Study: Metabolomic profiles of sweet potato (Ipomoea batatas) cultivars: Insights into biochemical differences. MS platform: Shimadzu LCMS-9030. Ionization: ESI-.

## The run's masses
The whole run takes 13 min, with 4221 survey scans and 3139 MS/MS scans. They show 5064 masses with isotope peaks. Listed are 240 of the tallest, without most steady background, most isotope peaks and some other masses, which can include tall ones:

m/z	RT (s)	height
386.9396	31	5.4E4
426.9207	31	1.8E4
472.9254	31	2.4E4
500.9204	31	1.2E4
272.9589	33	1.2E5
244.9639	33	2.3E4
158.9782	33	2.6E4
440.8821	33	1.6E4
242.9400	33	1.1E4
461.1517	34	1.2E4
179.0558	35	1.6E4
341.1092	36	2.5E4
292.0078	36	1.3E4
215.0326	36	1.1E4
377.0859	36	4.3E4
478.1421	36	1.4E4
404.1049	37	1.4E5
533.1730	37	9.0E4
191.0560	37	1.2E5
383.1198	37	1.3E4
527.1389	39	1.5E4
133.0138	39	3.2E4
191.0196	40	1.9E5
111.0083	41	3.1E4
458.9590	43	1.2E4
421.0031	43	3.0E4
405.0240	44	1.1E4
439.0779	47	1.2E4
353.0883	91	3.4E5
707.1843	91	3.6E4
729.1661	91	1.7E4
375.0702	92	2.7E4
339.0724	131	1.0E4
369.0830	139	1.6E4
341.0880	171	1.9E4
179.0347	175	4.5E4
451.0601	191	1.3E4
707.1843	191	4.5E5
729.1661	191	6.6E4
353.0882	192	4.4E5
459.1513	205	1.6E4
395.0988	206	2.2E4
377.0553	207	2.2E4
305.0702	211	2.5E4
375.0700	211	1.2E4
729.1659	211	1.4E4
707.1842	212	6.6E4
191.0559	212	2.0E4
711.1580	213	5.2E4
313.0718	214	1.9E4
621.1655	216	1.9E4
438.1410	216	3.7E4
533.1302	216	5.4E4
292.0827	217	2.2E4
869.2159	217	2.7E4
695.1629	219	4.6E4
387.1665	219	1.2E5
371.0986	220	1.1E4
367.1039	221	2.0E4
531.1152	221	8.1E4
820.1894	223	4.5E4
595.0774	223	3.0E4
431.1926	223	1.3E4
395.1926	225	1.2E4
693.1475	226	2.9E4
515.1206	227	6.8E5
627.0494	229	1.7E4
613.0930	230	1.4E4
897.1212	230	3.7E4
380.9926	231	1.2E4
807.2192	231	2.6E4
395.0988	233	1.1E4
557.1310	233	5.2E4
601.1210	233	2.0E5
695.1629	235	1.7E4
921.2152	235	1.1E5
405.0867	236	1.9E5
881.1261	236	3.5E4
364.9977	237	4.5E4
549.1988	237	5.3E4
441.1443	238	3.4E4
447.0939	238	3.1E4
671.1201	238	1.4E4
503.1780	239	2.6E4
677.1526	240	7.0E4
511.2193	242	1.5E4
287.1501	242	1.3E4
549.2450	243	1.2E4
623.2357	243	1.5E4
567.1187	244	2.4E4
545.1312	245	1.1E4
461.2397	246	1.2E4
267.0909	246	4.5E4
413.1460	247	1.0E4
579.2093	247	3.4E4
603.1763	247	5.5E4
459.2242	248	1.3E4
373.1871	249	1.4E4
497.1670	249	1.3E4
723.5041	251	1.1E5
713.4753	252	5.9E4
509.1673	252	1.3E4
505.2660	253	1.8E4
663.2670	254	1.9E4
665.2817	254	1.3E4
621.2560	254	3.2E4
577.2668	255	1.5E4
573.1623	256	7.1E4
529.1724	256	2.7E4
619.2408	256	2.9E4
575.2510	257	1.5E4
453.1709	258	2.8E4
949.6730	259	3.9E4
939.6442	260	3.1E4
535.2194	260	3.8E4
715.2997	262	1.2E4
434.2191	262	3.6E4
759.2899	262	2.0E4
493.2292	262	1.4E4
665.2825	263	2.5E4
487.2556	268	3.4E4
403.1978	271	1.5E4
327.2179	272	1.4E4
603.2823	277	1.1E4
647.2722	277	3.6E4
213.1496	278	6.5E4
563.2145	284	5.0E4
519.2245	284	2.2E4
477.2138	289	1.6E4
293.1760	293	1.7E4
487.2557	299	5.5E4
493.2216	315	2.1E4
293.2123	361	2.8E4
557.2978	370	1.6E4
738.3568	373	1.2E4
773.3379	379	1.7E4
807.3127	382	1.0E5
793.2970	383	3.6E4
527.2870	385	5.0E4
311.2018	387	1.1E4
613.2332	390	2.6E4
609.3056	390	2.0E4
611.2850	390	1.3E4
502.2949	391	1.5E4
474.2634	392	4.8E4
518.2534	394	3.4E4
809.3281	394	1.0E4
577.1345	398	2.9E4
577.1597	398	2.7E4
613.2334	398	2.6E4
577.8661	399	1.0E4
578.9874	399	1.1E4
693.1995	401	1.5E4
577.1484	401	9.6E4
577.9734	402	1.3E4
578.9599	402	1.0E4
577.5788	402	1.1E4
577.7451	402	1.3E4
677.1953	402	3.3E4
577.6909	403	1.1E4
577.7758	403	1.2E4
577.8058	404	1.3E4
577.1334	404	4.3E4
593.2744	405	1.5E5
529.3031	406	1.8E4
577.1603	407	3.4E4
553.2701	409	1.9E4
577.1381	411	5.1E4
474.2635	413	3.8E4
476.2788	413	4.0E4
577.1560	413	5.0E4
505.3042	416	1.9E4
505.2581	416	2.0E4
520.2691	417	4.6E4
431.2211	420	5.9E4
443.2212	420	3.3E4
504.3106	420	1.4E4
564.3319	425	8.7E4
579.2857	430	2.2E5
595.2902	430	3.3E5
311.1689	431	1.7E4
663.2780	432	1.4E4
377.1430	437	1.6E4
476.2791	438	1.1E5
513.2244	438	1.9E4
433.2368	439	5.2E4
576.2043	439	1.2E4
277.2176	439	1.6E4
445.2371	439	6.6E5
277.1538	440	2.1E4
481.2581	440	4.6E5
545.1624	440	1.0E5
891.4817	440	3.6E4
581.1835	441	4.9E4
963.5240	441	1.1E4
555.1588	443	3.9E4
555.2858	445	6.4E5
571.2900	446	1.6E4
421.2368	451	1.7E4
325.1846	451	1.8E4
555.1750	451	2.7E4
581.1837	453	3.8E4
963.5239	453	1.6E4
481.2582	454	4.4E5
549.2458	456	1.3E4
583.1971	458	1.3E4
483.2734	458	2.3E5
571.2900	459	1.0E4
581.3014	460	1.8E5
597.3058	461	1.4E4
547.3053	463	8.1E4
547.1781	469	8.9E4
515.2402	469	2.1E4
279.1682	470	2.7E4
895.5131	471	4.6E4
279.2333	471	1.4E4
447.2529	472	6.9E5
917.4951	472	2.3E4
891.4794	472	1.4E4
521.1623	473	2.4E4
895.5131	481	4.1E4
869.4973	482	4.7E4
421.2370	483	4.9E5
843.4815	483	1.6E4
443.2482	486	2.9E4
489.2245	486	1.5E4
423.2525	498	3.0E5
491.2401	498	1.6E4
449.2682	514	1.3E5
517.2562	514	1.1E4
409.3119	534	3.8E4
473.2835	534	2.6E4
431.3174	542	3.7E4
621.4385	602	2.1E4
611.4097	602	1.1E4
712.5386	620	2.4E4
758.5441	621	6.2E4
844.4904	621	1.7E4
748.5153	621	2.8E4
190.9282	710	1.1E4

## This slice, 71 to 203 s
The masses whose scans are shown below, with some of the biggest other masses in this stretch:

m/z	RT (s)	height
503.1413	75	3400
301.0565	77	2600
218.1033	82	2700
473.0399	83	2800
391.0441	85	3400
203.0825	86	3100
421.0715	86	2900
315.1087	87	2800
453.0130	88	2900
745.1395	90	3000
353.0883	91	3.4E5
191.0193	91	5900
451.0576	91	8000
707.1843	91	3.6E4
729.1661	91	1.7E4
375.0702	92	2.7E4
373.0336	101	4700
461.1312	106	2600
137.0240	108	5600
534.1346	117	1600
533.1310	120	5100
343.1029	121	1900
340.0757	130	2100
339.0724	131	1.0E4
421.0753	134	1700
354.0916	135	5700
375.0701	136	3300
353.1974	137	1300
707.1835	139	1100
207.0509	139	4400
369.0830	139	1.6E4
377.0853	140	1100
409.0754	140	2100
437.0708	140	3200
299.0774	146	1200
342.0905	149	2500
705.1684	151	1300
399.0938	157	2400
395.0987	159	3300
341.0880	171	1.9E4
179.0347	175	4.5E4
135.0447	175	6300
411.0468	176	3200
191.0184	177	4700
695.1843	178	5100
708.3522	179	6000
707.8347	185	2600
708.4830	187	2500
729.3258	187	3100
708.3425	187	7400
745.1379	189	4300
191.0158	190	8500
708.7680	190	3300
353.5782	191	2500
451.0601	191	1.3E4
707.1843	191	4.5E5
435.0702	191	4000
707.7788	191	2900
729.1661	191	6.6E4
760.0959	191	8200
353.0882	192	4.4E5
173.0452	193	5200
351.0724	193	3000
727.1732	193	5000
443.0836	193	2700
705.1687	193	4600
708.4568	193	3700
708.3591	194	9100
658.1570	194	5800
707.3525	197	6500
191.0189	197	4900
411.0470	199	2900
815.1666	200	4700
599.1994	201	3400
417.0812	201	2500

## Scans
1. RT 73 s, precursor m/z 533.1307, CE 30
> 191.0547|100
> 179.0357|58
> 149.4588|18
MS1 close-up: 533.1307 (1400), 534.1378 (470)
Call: Likely formula C25H26O13 ([M-H]-, ion C25H25O13-). (p = 0.99). Class: Organooxygen compounds.
Peak formulas, by exact mass:
191.0547: C7H11O6-
179.0357: C9H7O4-

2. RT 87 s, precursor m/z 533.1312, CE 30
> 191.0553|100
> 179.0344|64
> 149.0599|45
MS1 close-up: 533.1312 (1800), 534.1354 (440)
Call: Likely formula C25H26O13 ([M-H]-, ion C25H25O13-). (p = 0.97). Class: Organooxygen compounds.
Peak formulas, by exact mass:
191.0553: C7H11O6-
179.0344: C9H7O4-
149.0599: C9H9O2-

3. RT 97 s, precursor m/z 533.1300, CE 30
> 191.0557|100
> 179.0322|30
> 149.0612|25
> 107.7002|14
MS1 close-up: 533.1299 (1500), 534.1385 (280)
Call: Likely formula C25H26O13 ([M-H]-, ion C25H25O13-). (p = 0.97). Class: Organooxygen compounds.
Peak formulas, by exact mass:
191.0557: C7H11O6-
149.0612: C9H9O2-

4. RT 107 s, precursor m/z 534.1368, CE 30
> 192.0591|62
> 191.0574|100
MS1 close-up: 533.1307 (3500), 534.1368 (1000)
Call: Ion formula probably C25H25O13-. What was isolated is the M+1 isotope of that ion.

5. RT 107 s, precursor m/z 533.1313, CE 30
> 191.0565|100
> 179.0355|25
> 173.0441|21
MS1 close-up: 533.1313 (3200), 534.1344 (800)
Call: Likely formula C25H26O13 ([M-H]-, ion C25H25O13-). (p = 0.99). Class: Organooxygen compounds.
Peak formulas, by exact mass:
191.0565: C7H11O6-
179.0355: C9H7O4-

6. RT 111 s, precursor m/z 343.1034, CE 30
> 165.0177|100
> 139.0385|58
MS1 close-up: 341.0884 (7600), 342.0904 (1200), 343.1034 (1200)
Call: Ion formula probably C15H19O9-. This scan alone may not settle the call.

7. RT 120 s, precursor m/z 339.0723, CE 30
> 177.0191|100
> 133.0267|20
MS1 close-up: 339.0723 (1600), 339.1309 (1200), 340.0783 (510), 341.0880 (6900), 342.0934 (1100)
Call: Tentatively Esculin, O=c1ccc2cc(OC3OC(CO)C(O)C(O)C3O)c(O)cc2o1 or a related isomer (C15H16O9, [M-H]-). (p = 0.52). Class: Coumarins and derivatives.
Peak formulas, by exact mass:
177.0191: C9H5O4-

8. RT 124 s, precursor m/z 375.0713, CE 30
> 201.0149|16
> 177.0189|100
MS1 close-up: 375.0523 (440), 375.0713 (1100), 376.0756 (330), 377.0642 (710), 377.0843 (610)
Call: Tentatively Cryptochlorogenic acid, O=C(C=Cc1ccc(O)c(O)c1)OC1C(O)CC(O)(C(=O)O)CC1O or a related isomer (C16H18O9, [M+Na-2H]-). This ion alone may not settle the call. (p = 0.63).
Peak formulas, by exact mass:
177.0189: C9H5O4-

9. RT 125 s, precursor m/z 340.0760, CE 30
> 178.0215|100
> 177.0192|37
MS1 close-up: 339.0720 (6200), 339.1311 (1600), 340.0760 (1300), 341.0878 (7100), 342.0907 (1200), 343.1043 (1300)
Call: The ion is C15H15O9-. What was isolated is the M+1 isotope of that ion.

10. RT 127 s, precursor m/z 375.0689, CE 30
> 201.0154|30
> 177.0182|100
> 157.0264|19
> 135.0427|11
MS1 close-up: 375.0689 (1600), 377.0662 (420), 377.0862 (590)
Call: Tentatively Cryptochlorogenic acid, O=C(C=Cc1ccc(O)c(O)c1)OC1C(O)CC(O)(C(=O)O)CC1O or a related isomer (C16H18O9, [M+Na-2H]-). This ion alone may not settle the call. (p = 0.63).
Peak formulas, by exact mass:
201.0154: C9H6NaO4-
177.0182: C9H5O4-
157.0264: C8H6NaO2-
135.0427: C6H8NaO2-

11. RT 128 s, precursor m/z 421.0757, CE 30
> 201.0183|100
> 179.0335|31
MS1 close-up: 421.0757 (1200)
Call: Ion formula probably C17H18NaO11-. This ion alone may not settle the call. (p = 0.76)

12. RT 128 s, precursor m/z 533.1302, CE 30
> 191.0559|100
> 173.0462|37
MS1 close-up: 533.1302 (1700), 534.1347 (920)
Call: Likely formula C25H26O13 ([M-H]-, ion C25H25O13-). (p = 0.97).
Candidates for C25H26O13 [M-H]-, with the chance of each:
8% COc1cc(C(=O)OC2CC(O)(C(=O)O)CC(O)C2OC(=O)C=Cc2ccc(O)c(O)c2)cc(OC)c1O
4% COc1cc(C(=O)OC2CC(O)(C(=O)O)CC(OC(=O)C=Cc3ccc(O)c(O)c3)C2O)cc(OC)c1O
88% none of these
Peak formulas, by exact mass:
191.0559: C7H11O6-
173.0462: C7H9O5-

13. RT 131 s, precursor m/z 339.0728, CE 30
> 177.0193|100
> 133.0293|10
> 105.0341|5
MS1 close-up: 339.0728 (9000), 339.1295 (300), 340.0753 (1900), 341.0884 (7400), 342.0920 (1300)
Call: Tentatively Esculin, O=c1ccc2cc(OC3OC(CO)C(O)C(O)C3O)c(O)cc2o1 or a related isomer (C15H16O9, [M-H]-). (p = 0.52). Class: Coumarins and derivatives.
Peak formulas, by exact mass:
177.0193: C9H5O4-
133.0293: C8H5O2-
105.0341: C7H5O-

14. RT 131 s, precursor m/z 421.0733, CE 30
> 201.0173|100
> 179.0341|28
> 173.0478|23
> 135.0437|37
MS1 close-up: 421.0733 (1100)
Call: Ion formula probably C17H18NaO11-. This ion alone may not settle the call. (p = 0.63).
Peak formulas, by exact mass:
201.0173: C9H6NaO4-
179.0341: C9H7O4-

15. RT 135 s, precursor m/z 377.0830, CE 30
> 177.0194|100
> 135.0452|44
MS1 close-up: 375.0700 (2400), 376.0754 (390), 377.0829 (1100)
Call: Ion formula probably C19H18ClO6-. This scan alone may not settle the call. (p = 0.81).
Peak formulas, by exact mass:
177.0194: C9H5O4-
135.0452: C8H7O2-

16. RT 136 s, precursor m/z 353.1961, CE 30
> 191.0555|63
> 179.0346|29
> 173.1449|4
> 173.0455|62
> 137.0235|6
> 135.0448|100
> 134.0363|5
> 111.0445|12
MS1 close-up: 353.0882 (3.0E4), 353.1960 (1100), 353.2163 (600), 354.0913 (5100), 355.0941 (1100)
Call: Formula candidates: C19H29O6- 0.56. The first would be C19H30O6 as [M-H]-. If C19H29O6-: assigned ions: 191.0555 C7H11O6-, 179.0346 C9H7O4-, 173.0455 C7H9O5-, 137.0235 C7H5O3-, 135.0448 C8H7O2-, 111.0445 C6H7O2-. The spectrum may be mixed.

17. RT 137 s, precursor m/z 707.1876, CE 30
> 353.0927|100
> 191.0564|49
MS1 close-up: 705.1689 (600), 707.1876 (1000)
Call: This mass peaks at the same time as that of scan 8, and together they fit one molecule, C16H18O9, as [M+Na-2H]- there and [2M-H]- here. The ion is then C32H35O18-.
Peak formulas, by exact mass:
353.0927: C9H21O14-
191.0564: C7H11O6-

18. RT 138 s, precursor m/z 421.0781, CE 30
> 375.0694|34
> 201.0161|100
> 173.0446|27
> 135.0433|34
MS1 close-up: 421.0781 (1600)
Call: Ion formula probably C17H18NaO11-. This ion alone may not settle the call. (p = 0.61).
Peak formulas, by exact mass:
375.0694: C16H16NaO9-
201.0161: C9H6NaO4-
173.0446: C7H9O5-
135.0433: C6H8NaO2-

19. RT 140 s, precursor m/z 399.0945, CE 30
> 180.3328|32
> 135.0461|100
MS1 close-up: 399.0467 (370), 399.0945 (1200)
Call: Ion formula probably C17H19O11-. This scan alone may not settle the call.

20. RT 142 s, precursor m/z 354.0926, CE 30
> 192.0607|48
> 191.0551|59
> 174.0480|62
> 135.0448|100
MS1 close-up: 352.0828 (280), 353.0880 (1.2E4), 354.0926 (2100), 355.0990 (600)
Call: [M-H]- of C16H18O9, probably Chlorogenic Acid, O=C(C=Cc1ccc(O)c(O)c1)OC1CC(O)(C(=O)O)CC(O)C1O. (p = 0.80) Class: Cinnamic acids and derivatives. What was isolated is the M+1 isotope of that ion.

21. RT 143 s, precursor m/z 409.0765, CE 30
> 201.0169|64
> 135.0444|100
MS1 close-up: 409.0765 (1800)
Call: Likely formula C15H18O9 ([M-H+HCOONa]-, ion C16H18NaO11-). This ion alone may not settle the call. (p = 0.72).
Peak formulas, by exact mass:
201.0169: C9H6NaO4-
135.0444: C8H7O2-

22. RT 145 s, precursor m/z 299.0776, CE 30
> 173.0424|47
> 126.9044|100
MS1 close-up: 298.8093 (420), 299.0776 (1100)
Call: Ion formula probably C13H15O8-. This scan alone may not settle the call. Some main peaks are unassigned, so the spectrum may be mixed.

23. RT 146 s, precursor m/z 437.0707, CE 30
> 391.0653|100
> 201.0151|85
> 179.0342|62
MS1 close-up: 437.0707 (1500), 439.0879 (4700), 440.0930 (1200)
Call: The ion is C17H18NaO12-. This ion alone may not settle the call. (p = 0.91).
Peak formulas, by exact mass:
391.0653: C16H16NaO10-
179.0342: C9H7O4-

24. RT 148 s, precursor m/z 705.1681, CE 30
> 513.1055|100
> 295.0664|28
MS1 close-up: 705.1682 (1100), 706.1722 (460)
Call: Ion formula probably C32H33O18-. This scan alone may not settle the call. (p = 0.69).
Candidates for C32H34O18 [M-H]-, with the chance of each:
25% O=C(OC1CC(O)(C(=O)O)CC(O)C1O)C1=Cc2cc(O)c(O)cc2C(c2ccc(O)c(O)c2)C1C(=O)OC1CC(O)(C(=O)O)CC(O)C1O
75% none of these
Peak formulas, by exact mass:
513.1055: C25H21O12-
295.0664: C10H15O10-

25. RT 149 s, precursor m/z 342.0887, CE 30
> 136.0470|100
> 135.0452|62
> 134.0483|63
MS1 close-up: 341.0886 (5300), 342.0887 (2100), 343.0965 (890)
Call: Likely 5'-methylthioadenosine, CSCC1OC(n2cnc3c(N)ncnc32)C(O)C1O or a close isomer (C11H15N5O3S, [M+HCOO]-). This scan alone may not settle the call. (p = 0.70).
Peak formulas, by exact mass:
135.0452: C8H7O2-
134.0483: C7H6N2O-•

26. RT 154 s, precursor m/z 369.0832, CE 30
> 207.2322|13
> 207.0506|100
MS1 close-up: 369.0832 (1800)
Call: Likely formula C16H18O10 ([M-H]-, ion C16H17O10-). This scan alone may not settle the call. (p = 0.77).
Candidates for C16H18O10 [M-H]-, with the chance of each:
15% O=C(C=Cc1ccc(O)c(O)c1)OC1CC(O)(C(=O)O)C(O)C(O)C1O
6% O=C(C=Cc1ccc(O)c(O)c1)OC1C(O)C(O)CC(O)(C(=O)O)C1O (in silico)
79% none of these
Peak formulas, by exact mass:
207.0506: C7H11O7-

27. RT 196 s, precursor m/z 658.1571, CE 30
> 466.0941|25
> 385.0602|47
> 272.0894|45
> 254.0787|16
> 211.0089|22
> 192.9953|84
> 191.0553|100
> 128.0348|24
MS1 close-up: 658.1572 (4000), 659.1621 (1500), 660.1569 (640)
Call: Ion formula probably C26H32N3O15S-. (p = 0.66).
Peak formulas, by exact mass:
272.0894: C10H14N3O6-
254.0787: C10H12N3O5-
211.0089: C5H7O9-
192.9953: C9H5O3S-
191.0553: C7H11O6-
128.0348: C5H6NO3-

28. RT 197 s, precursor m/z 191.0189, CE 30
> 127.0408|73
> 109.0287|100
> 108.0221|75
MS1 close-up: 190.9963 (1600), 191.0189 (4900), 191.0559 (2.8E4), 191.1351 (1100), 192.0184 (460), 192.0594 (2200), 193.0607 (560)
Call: The ion is C6H7O7-. This scan alone may not settle the call. The spectrum may be mixed.

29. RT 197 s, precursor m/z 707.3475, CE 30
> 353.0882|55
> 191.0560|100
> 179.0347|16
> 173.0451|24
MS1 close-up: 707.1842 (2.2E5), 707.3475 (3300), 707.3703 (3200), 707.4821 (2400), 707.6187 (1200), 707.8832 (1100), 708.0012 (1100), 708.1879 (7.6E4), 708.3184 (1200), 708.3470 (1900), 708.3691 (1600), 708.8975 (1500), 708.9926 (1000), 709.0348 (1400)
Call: Formula candidates: C40H51O11- 0.28. The spectrum may be mixed.

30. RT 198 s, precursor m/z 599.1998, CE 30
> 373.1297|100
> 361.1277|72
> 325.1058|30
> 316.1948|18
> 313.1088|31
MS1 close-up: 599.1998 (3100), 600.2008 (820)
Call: Likely formula C26H34O13 ([M+HCOO]-, ion C27H35O15-). (p = 0.99).
Peak formulas, by exact mass:
373.1297: C20H21O7-
361.1277: C19H21O7-
325.1058: C19H17O5-
313.1088: C18H17O5-

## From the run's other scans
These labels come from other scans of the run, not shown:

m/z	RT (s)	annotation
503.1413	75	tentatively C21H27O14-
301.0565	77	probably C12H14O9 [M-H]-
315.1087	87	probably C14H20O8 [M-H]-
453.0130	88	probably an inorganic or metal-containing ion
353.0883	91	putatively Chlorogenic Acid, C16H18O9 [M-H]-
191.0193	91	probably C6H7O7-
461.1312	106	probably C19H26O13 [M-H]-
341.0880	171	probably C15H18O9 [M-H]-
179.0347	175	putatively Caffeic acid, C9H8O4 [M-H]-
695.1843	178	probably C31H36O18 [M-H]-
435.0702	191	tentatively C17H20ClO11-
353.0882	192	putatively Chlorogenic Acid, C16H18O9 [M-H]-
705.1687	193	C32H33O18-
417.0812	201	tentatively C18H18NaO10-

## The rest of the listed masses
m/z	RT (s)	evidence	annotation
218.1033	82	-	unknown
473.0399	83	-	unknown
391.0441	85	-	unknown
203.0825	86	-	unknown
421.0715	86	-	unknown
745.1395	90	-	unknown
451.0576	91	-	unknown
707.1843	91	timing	probably [2M-H]- of the molecule that gives 353.0883 (putatively Chlorogenic Acid)
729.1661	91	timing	probably [2M+Na-2H]- of the molecule that gives 353.0883 (putatively Chlorogenic Acid)
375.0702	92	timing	probably [M+Na-2H]- of the molecule that gives 353.0883 (putatively Chlorogenic Acid)
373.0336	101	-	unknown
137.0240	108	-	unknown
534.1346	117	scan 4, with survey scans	probably an isotope peak of 533.1310
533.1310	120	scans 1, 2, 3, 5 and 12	probably C25H26O13 [M-H]-
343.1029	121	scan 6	tentatively C15H19O9-
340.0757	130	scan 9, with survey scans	probably an isotope peak of 339.0724
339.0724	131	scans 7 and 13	tentatively Esculin or an isomer, C15H16O9 [M-H]-
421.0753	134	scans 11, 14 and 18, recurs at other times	tentatively C17H18NaO11- (perhaps background, or a peak's tail)
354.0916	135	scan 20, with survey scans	probably an isotope peak of 353.0881
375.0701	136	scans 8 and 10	tentatively Cryptochlorogenic acid or an isomer, C16H18O9 [M+Na-2H]-
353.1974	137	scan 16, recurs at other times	unknown (perhaps background, or a peak's tail)
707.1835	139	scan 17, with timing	probably [2M-H]- of the molecule that gives 375.0701 (tentatively Cryptochlorogenic acid or an isomer)
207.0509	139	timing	probably an in-source fragment of the molecule that gives 369.0830 (C16H18O10)
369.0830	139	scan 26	probably C16H18O10 [M-H]-
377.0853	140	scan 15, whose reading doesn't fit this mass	unknown
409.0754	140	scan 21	probably C15H18O9 [M-H+HCOONa]-
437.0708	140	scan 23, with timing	probably [M-H+HCOONa]- of the molecule that gives 369.0830 (C16H18O10)
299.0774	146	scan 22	tentatively C13H15O8- (the spectrum may be mixed)
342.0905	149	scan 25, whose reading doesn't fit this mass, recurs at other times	unknown (perhaps background, or a peak's tail)
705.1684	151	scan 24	tentatively C32H33O18-
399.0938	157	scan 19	tentatively C17H19O11-
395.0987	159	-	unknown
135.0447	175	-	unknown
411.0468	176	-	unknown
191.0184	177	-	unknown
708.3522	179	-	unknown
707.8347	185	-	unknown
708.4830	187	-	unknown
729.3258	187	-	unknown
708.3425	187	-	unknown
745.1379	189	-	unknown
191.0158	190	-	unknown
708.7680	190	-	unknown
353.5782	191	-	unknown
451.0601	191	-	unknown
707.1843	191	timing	probably [2M-H]- of the molecule that gives 353.0882 (putatively Chlorogenic Acid)
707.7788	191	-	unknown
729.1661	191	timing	probably [2M+Na-2H]- of the molecule that gives 353.0882 (putatively Chlorogenic Acid)
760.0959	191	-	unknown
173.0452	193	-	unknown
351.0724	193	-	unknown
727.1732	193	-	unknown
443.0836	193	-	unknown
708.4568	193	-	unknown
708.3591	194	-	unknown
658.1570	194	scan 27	tentatively C26H32N3O15S-
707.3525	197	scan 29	unknown
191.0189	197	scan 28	probably C6H7O7- (the spectrum may be mixed)
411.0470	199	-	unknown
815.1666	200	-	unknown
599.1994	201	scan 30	probably C26H34O13 [M+HCOO]-

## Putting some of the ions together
- At 91 s, 4 masses probably come from one molecule, putatively Chlorogenic Acid (C16H18O9): 353.0883 [M-H]-, 375.0702 [M+Na-2H]-, 707.1843 [2M-H]- and 729.1661 [2M+Na-2H]-.
- At 136 s, 2 masses probably come from one molecule, tentatively Cryptochlorogenic acid or an isomer (C16H18O9): 375.0701 [M+Na-2H]- and 707.1835 [2M-H]-.
- At 139 s, 3 masses probably come from one molecule, C16H18O10: 369.0830 [M-H]-, 437.0708 [M-H+HCOONa]- and 207.0509 fragment.
- At 192 s, 3 masses probably come from one molecule, putatively Chlorogenic Acid (C16H18O9): 353.0882 [M-H]-, 707.1843 [2M-H]- and 729.1661 [2M+Na-2H]-.